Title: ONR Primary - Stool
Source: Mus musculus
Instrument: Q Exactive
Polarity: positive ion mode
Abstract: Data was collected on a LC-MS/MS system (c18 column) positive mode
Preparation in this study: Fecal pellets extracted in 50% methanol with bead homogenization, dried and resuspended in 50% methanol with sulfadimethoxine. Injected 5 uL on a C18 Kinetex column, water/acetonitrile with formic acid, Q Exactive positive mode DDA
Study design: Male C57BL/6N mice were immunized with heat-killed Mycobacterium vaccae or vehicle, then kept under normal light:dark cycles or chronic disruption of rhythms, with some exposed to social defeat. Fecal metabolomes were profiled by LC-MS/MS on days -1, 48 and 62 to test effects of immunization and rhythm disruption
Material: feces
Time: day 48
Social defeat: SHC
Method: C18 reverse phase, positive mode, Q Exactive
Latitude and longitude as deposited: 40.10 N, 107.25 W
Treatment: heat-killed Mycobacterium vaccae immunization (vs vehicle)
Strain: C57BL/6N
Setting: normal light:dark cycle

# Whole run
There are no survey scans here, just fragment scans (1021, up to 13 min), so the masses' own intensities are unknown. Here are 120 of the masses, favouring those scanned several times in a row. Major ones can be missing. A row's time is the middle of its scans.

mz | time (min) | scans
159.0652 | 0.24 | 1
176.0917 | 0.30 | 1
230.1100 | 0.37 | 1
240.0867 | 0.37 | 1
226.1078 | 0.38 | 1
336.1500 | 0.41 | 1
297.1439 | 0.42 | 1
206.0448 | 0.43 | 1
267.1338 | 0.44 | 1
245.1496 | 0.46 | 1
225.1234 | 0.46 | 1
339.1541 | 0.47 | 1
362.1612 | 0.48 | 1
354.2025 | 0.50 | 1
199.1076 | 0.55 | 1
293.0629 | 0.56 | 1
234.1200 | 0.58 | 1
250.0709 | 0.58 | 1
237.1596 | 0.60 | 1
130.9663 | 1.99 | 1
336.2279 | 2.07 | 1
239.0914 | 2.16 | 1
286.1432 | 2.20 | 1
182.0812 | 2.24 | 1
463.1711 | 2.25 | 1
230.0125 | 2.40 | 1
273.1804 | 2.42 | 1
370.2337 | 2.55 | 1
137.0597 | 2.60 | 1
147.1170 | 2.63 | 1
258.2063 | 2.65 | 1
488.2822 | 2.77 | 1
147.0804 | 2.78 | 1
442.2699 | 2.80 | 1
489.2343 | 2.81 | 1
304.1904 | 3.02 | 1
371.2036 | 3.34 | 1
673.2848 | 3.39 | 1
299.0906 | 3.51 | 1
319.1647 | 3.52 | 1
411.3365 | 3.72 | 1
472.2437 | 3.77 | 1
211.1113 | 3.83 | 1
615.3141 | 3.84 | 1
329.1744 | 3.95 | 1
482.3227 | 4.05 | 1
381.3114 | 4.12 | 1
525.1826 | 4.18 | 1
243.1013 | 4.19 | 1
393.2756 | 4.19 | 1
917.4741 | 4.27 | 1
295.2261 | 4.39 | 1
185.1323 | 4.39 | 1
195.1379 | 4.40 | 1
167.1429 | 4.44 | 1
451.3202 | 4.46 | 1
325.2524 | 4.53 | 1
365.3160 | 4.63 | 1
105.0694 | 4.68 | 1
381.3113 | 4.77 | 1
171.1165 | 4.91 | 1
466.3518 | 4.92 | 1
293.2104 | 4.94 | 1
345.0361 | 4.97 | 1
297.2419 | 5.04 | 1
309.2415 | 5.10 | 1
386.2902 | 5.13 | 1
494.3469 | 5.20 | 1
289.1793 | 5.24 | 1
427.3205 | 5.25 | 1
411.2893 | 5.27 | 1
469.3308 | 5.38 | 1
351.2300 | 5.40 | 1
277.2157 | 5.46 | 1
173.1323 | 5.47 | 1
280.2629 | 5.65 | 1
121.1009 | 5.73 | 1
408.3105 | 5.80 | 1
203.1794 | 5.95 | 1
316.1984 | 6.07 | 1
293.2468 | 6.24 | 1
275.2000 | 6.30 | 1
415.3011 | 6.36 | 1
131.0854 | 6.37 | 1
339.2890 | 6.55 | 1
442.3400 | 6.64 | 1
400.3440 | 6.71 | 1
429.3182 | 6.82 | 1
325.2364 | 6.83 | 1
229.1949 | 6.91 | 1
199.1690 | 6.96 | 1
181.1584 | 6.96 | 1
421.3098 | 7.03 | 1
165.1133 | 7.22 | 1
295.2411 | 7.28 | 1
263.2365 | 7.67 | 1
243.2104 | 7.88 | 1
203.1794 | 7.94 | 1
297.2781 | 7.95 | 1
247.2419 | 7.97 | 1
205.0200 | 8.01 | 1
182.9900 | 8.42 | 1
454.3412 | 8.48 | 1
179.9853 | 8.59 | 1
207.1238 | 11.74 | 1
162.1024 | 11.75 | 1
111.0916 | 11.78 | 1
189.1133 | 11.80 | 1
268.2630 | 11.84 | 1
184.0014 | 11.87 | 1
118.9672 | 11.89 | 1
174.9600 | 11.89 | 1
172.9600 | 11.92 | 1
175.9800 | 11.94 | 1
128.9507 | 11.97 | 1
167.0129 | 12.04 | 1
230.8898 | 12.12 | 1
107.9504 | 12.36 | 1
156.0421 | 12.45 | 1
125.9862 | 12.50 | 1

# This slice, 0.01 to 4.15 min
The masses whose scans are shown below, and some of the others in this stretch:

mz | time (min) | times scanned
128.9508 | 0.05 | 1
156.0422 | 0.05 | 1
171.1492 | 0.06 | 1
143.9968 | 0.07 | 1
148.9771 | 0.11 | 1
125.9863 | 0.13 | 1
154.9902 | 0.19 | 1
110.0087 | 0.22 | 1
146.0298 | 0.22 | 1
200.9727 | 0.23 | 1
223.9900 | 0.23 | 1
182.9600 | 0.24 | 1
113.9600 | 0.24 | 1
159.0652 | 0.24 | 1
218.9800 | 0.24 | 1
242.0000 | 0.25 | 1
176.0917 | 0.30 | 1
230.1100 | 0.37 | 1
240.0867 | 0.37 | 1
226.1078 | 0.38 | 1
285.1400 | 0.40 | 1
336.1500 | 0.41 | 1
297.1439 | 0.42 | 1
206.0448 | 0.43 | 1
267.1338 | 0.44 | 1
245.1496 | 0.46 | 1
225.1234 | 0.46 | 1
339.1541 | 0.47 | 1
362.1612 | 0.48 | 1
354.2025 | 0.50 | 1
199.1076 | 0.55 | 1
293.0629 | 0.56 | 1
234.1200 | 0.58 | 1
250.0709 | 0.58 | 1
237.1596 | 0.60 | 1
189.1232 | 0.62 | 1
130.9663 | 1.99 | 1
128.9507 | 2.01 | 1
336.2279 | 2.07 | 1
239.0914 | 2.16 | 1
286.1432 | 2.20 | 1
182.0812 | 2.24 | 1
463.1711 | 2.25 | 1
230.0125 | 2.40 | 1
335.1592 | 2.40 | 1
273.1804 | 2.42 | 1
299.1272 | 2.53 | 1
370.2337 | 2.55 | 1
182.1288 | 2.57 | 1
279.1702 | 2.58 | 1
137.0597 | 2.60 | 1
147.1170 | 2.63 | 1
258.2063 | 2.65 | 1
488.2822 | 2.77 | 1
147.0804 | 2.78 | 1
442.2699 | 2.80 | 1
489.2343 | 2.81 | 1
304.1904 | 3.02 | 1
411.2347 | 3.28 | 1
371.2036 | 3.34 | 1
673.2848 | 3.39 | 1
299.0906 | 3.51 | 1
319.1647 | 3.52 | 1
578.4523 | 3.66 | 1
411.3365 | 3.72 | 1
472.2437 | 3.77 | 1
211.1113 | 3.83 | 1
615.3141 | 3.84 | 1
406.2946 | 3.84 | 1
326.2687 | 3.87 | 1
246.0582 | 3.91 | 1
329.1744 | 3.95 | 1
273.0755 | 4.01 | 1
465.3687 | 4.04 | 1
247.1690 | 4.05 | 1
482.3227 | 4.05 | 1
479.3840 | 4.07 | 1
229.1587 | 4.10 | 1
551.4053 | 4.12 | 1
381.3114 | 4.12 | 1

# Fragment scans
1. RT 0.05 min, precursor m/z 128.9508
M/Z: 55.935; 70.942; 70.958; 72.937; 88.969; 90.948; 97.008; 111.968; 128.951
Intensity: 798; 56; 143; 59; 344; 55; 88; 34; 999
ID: Reads as inorganic or metal-containing ion.

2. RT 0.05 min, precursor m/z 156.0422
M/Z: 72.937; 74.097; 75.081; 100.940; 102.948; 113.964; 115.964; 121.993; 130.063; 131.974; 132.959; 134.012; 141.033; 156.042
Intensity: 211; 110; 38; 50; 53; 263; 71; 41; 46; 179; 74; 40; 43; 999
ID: Reads as inorganic or metal-containing ion. This scan alone may not settle the call.

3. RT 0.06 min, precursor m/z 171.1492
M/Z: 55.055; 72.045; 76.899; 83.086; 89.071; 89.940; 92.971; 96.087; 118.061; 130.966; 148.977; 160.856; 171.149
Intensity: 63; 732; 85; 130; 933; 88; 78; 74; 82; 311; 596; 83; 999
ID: Tentatively 3-Cyclohexyl-1,1-dimethylurea, CN(C)C(=O)NC1CCCCC1 or a related isomer (C9H18N2O, [M+H]+).
Ranked candidates for C9H18N2O [M+H]+:
- 3-Cyclohexyl-1,1-dimethylurea, CN(C)C(=O)NC1CCCCC1 0.46
- none of these 0.54
Peak assignments:
- m/z 55.055 C4H7+
- m/z 72.045 C3H6NO+
- m/z 83.086 C6H11+
- m/z 89.071 C3H9N2O+
- m/z 171.149 C9H19N2O+ precursor

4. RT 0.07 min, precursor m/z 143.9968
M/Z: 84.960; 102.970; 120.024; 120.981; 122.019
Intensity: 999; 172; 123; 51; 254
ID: Reads as inorganic or metal-containing ion. This scan alone may not settle the call.

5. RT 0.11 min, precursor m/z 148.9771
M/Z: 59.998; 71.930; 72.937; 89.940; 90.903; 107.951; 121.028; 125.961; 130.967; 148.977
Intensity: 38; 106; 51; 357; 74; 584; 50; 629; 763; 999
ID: Reads as inorganic or metal-containing ion.

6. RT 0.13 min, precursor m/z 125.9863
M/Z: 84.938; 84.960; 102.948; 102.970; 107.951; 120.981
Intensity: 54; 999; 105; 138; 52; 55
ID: Reads as inorganic or metal-containing ion.

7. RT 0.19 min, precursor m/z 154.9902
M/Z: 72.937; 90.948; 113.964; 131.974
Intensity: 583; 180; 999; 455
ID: Reads as inorganic or metal-containing ion.

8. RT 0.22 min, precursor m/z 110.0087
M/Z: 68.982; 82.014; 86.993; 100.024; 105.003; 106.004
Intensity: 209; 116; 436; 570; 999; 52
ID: Reads as magnesium adduct ion (MgC3H4NO2+).

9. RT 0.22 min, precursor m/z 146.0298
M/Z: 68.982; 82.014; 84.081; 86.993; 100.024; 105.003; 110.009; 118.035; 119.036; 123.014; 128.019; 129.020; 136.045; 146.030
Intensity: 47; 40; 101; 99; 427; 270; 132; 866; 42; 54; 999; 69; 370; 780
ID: Reads as magnesium adduct ion (MgC3H8NO4+).

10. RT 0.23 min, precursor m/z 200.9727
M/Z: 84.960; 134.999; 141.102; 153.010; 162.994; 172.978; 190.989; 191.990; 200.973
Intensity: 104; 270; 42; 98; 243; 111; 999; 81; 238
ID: Reads as calcium adduct ion (CaC8H3NO3+).

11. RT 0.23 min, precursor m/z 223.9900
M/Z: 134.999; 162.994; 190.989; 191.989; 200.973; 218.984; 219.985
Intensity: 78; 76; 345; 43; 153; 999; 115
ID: Reads as metal adduct ion.

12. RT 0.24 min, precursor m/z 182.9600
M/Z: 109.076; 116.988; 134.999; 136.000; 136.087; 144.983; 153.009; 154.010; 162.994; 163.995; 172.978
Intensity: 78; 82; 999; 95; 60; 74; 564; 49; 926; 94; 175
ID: Reads as calcium adduct ion (CaC6H2NO2Na+).

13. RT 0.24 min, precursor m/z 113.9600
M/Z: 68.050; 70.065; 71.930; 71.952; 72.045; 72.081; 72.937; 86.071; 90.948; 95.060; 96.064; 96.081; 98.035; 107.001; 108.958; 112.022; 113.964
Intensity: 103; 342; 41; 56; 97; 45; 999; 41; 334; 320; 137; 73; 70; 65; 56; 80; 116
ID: Reads as inorganic or metal-containing ion. This scan alone may not settle the call.

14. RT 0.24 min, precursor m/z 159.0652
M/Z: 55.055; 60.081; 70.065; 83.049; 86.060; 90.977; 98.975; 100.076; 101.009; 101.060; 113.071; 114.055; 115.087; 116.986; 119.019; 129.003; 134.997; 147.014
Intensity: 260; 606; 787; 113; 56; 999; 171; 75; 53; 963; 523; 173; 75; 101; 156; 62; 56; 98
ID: Fragments with one fitting formula: 114.055 C5H8NO2+, 113.071 C5H9N2O+, 101.060 C5H9O2+, 86.060 C4H8NO+, 83.049 C5H7O+, 55.055 C4H7+.

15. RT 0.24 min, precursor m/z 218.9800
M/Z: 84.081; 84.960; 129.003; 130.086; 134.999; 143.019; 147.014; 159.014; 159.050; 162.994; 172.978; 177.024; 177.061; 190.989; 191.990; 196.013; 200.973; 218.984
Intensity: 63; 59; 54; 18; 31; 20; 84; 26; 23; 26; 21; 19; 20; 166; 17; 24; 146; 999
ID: Reads as inorganic or metal-containing ion. This scan alone may not settle the call.

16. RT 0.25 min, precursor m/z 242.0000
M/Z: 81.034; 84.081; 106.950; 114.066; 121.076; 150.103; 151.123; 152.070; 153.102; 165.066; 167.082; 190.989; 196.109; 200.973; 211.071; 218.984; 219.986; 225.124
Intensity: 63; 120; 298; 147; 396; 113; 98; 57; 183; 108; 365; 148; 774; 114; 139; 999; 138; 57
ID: Reads as inorganic or metal-containing ion. This scan alone may not settle the call.

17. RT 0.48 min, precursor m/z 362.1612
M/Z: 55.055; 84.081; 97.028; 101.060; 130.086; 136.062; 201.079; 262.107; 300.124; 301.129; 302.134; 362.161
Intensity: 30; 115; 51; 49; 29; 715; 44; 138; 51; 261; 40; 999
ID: Fragments with one fitting formula: 136.062 C5H6N5+, 101.060 C5H9O2+, 97.028 C5H5O2+, 84.081 C5H10N+.

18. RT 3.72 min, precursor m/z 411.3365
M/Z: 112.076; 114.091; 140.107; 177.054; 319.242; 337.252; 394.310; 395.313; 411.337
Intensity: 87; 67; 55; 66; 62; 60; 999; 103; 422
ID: Level 4: C27H42N2O | [M+H]+.
Peak assignments:
- m/z 112.076 C6H10NO+
- m/z 114.091 C6H12NO+
- m/z 140.107 C8H14NO+
- m/z 319.242 C24H31+
- m/z 337.252 C24H33O+
- m/z 394.310 C27H40NO+
- m/z 411.337 C27H43N2O+ precursor

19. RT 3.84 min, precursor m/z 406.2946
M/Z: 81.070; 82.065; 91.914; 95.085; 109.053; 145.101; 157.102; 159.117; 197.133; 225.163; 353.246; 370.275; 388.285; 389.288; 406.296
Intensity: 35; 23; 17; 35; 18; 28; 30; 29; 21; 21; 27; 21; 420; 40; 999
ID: Ion C24H40NO4+, likely [M+H]+ of C24H39NO4; structure open.
Ranked candidates for C24H39NO4 [M+H]+:
- CC(CCC(=O)O)C1CCC2C3NC(=O)CC4CC(O)CCC4(C)C3CCC12C 0.14
- CC(CCC(=O)O)C1CCC2C3C(=NO)CC4CC(O)CCC4(C)C3CCC12C 0.10
- CC(CCC(=O)O)C1CCC2C3CCC4CC(O)CCC4(C)C3CC(=O)NC12C 0.04
- none of these 0.72
Peak assignments:
- m/z 81.070 C6H9+
- m/z 82.065 C5H8N+
- m/z 95.085 C7H11+
- m/z 145.101 C11H13+
- m/z 157.102 C12H13+
- m/z 159.117 C12H15+
- m/z 197.133 C15H17+
- m/z 353.246 C24H33O2+
- m/z 370.275 C24H36NO2+
- m/z 388.285 C24H38NO3+
- m/z 406.296 C24H40NO4+ precursor

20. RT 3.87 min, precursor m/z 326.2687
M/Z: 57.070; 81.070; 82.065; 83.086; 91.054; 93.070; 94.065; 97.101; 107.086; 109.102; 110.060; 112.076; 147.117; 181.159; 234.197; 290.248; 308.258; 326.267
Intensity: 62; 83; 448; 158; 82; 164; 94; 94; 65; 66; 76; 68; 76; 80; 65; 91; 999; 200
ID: The ion is C19H36NO3+.
Peak assignments:
- m/z 57.070 C4H9+
- m/z 81.070 C6H9+
- m/z 82.065 C5H8N+
- m/z 83.086 C6H11+
- m/z 91.054 C7H7+
- m/z 93.070 C7H9+
- m/z 94.065 C6H8N+
- m/z 97.101 C7H13+
- m/z 107.086 C8H11+
- m/z 109.102 C8H13+
- m/z 110.060 C6H8NO+
- m/z 112.076 C6H10NO+
- m/z 147.117 C11H15+
- m/z 181.159 C12H21O+
- m/z 290.248 C19H32NO+
- m/z 308.258 C19H34NO2+
- m/z 326.267 C19H36NO3+ precursor

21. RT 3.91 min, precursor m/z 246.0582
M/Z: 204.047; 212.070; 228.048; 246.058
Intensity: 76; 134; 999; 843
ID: Ion C13H12NO2S+, likely [M+H]+ of C13H11NO2S; structure open.
Ranked candidates for C13H11NO2S [M+H]+:
- 2-(2-aminophenyl)sulfanylbenzoic acid, Nc1ccccc1Sc1ccccc1C(=O)O 0.13
- none of these 0.87
Peak assignments:
- m/z 204.047 C11H10NOS+
- m/z 212.070 C13H10NO2+
- m/z 228.048 C13H10NOS+
- m/z 246.058 C13H12NO2S+ precursor

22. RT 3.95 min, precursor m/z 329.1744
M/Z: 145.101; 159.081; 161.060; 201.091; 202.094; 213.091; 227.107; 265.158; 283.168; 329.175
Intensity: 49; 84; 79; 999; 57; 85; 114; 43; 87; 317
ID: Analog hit: 1,4a-dimethyl-9-oxo-7-propan-2-yl-3,4,10,10a-tetrahydro-2H-phenanthrene-1-carboxylic acid | CC(C)c1ccc2c(c1)C(=O)CC1C(C)(C(=O)O)CCCC21C | [M+H]+ | delta +13.9793 | +O -H2. 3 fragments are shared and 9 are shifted. Formula C20H24O4, [M+H]+. Reads as CH2 oxidized to a carbonyl. The link is tentative.
Peak assignments:
- m/z 161.060 C10H9O2+
- m/z 201.091 C13H13O2+
- m/z 213.091 C14H13O2+
- m/z 227.107 C15H15O2+
- m/z 265.158 C19H21O+
- m/z 329.175 C20H25O4+ precursor

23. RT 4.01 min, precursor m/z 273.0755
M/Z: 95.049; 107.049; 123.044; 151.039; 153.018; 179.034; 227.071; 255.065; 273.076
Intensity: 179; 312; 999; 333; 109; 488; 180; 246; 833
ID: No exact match. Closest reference: Dihydrodaidzein, O=C1c2ccc(O)cc2OCC1c1ccc(O)cc1 ([M+H]+ 257.0808), shifted by +15.9949 (+O). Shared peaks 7, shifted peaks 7. Likely C15H12O5, observed as [M+H]+. Likely change: an extra oxygen (hydroxylated or oxidized form). The formula is firmer than the structure.
Peak assignments:
- m/z 95.049 C6H7O+
- m/z 107.049 C7H7O+
- m/z 123.044 C7H7O2+
- m/z 151.039 C8H7O3+
- m/z 153.018 C7H5O4+
- m/z 179.034 C9H7O4+
- m/z 227.071 C14H11O3+
- m/z 255.065 C15H11O4+
- m/z 273.076 C15H13O5+ precursor

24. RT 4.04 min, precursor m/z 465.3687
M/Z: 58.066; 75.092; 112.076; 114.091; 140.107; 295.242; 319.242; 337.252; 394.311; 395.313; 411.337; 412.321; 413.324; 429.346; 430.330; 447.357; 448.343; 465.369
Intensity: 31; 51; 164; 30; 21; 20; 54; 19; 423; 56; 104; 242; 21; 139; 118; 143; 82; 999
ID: [M+H]+ of C27H48N2O4. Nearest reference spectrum 1,3-diaminopropane-CA, CC(CCC(=O)NCCCN)C1CCC2C3C(O)CC4CC(O)CCC4(C)C3CC(O)C12C; the fit is partial, so an isomer is as likely.
Peak assignments:
- m/z 58.066 C3H8N+
- m/z 75.092 C3H11N2+
- m/z 112.076 C6H10NO+
- m/z 114.091 C6H12NO+
- m/z 140.107 C8H14NO+
- m/z 319.242 C24H31+
- m/z 337.252 C24H33O+
- m/z 394.311 C27H40NO+
- m/z 411.337 C27H43N2O+
- m/z 412.321 C27H42NO2+
- m/z 430.330 C27H44NO3+
- m/z 448.343 C27H46NO4+
- m/z 465.369 C27H49N2O4+ precursor

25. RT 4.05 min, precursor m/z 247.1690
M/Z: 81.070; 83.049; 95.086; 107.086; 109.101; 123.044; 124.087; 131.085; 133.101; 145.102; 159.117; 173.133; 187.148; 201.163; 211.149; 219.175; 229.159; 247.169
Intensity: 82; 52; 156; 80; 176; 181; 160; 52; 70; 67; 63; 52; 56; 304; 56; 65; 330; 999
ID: The ion is C16H23O2+.
Peak assignments:
- m/z 81.070 C6H9+
- m/z 83.049 C5H7O+
- m/z 95.086 C7H11+
- m/z 107.086 C8H11+
- m/z 109.101 C8H13+
- m/z 123.044 C7H7O2+
- m/z 131.085 C10H11+
- m/z 133.101 C10H13+
- m/z 145.102 C11H13+
- m/z 159.117 C12H15+
- m/z 173.133 C13H17+
- m/z 187.148 C14H19+
- m/z 201.163 C15H21+
- m/z 211.149 C16H19+
- m/z 219.175 C15H23O+
- m/z 229.159 C16H21O+
- m/z 247.169 C16H23O2+ precursor

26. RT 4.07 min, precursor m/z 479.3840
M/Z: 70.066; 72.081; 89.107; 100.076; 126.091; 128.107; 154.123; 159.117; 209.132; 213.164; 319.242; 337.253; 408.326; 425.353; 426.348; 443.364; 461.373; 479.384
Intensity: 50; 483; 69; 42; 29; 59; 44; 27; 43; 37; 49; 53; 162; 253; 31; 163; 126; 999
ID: [M+H]+ of Putrescine-CA (C28H50N2O4); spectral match. CC(CCC(=O)NCCCCN)C1CCC2C3C(O)CC4CC(O)CCC4(C)C3CC(O)C12C.
Peak assignments:
- m/z 72.081 C4H10N+ (piece *CCCCN)
- m/z 89.107 C4H13N2+ (piece *NCCCCN)
- m/z 100.076 C5H10NO+
- m/z 126.091 C7H12NO+
- m/z 128.107 C7H14NO+
- m/z 154.123 C9H16NO+
- m/z 159.117 C12H15+
- m/z 209.132 C16H17+
- m/z 213.164 C16H21+
- m/z 408.326 C28H42NO+
- m/z 425.353 C28H45N2O+
- m/z 443.364 C28H47N2O2+
- m/z 461.373 C28H49N2O3+
- m/z 479.384 C28H51N2O4+ precursor

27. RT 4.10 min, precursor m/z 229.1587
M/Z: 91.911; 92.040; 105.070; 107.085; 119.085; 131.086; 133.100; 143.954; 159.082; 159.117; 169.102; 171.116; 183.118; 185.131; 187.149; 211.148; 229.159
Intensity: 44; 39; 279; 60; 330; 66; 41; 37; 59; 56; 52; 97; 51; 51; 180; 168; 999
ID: The ion is C16H21O+.
Peak assignments:
- m/z 105.070 C8H9+
- m/z 107.085 C8H11+
- m/z 119.085 C9H11+
- m/z 131.086 C10H11+
- m/z 159.117 C12H15+
- m/z 169.102 C13H13+
- m/z 171.116 C13H15+
- m/z 183.118 C14H15+
- m/z 187.149 C14H19+
- m/z 211.148 C16H19+
- m/z 229.159 C16H21O+ precursor

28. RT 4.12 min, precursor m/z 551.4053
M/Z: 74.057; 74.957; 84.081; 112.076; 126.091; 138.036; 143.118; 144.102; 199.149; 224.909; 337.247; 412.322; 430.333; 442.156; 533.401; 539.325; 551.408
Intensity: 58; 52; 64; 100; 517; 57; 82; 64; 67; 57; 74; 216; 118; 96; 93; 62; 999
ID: Best ion formula, uncertain: C31H55N2O6+.
Ranked candidates for C31H54N2O6 [M+H]+:
- Murecholamide, CC(=O)N(O)CCCCCNC(=O)CCC(C)C1CCC2C3C(O)CC4CC(O)CCC4(C)C3CC(O)C12C 0.13
- CC(CCC(=O)NCCC(N)CCCC(=O)O)C1CCC2C3C(O)CC4CC(O)CCC4(C)C3CC(O)C12C 0.11
- none of these 0.76
Peak assignments:
- m/z 84.081 C5H10N+
- m/z 112.076 C6H10NO+
- m/z 126.091 C7H12NO+
- m/z 143.118 C7H15N2O+
- m/z 144.102 C7H14NO2+
- m/z 199.149 C15H19+
- m/z 430.333 C27H44NO3+
- m/z 551.408 C31H55N2O6+ precursor

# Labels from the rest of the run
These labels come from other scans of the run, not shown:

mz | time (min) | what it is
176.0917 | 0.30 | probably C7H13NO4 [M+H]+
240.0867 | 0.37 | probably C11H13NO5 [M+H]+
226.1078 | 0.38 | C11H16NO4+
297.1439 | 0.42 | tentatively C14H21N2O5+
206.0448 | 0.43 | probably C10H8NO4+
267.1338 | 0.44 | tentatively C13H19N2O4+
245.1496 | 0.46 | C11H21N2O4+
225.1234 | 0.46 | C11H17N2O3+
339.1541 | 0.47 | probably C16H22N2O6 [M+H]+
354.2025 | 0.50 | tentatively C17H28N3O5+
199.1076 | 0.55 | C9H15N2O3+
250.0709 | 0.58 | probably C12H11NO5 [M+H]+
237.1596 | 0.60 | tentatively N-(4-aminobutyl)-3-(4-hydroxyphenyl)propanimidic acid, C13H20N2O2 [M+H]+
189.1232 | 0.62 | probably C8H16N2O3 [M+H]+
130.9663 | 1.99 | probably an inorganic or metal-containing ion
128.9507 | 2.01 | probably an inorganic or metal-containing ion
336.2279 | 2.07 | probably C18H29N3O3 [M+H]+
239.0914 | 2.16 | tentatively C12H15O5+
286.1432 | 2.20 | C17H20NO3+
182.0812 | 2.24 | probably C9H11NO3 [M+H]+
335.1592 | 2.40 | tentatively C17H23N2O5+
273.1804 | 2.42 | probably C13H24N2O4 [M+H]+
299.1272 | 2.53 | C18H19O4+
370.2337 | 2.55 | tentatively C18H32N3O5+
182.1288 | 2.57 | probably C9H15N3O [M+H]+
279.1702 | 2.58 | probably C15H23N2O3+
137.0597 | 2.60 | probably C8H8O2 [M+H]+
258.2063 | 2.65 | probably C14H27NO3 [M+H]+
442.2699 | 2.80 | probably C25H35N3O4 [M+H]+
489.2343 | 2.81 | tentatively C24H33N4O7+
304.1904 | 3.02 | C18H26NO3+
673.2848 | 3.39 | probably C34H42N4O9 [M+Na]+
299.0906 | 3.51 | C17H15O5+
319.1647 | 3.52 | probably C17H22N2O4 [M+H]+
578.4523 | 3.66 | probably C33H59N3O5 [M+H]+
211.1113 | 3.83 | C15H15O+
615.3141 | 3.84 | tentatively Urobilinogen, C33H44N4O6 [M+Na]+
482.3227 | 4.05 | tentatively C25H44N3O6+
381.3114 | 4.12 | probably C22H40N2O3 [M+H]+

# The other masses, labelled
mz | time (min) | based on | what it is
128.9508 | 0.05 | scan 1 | probably an inorganic or metal-containing ion
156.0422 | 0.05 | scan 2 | probably an inorganic or metal-containing ion
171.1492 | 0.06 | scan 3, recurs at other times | tentatively 3-Cyclohexyl-1,1-dimethylurea or an isomer, C9H18N2O [M+H]+ (perhaps background, or a peak's tail)
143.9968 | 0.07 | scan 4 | probably an inorganic or metal-containing ion
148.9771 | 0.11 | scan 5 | probably an inorganic or metal-containing ion
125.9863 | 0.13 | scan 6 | probably an inorganic or metal-containing ion
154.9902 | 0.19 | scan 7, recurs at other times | probably an inorganic or metal-containing ion (perhaps background, or a peak's tail)
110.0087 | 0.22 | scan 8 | probably a magnesium adduct ion
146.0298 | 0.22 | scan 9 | probably a magnesium adduct ion
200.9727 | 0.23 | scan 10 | probably a calcium adduct ion
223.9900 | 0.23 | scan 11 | probably a metal adduct ion
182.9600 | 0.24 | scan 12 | probably a calcium adduct ion
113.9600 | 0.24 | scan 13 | probably an inorganic or metal-containing ion
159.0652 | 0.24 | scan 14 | unknown
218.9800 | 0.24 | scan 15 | probably an inorganic or metal-containing ion
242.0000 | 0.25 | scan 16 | probably an inorganic or metal-containing ion
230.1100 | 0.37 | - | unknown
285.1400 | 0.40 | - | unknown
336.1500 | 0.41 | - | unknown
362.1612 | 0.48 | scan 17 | unknown
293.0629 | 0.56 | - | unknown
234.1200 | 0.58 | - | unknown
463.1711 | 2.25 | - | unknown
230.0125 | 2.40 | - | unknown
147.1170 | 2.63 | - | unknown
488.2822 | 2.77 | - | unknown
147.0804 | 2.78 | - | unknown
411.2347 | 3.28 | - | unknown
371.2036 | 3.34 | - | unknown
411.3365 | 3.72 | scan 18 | probably C27H42N2O [M+H]+
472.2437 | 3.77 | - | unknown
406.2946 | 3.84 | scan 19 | probably C24H39NO4 [M+H]+
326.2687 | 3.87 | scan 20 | C19H36NO3+
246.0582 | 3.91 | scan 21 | probably C13H11NO2S [M+H]+
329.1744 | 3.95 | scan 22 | probably C20H24O4 [M+H]+
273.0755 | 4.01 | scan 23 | probably C15H12O5 [M+H]+
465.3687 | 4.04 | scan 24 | tentatively 1,3-diaminopropane-CA or an isomer, C27H48N2O4 [M+H]+
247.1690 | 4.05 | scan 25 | C16H23O2+
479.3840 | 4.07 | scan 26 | putatively Putrescine-CA, C28H50N2O4 [M+H]+
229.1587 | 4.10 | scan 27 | C16H21O+
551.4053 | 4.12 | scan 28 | tentatively C31H55N2O6+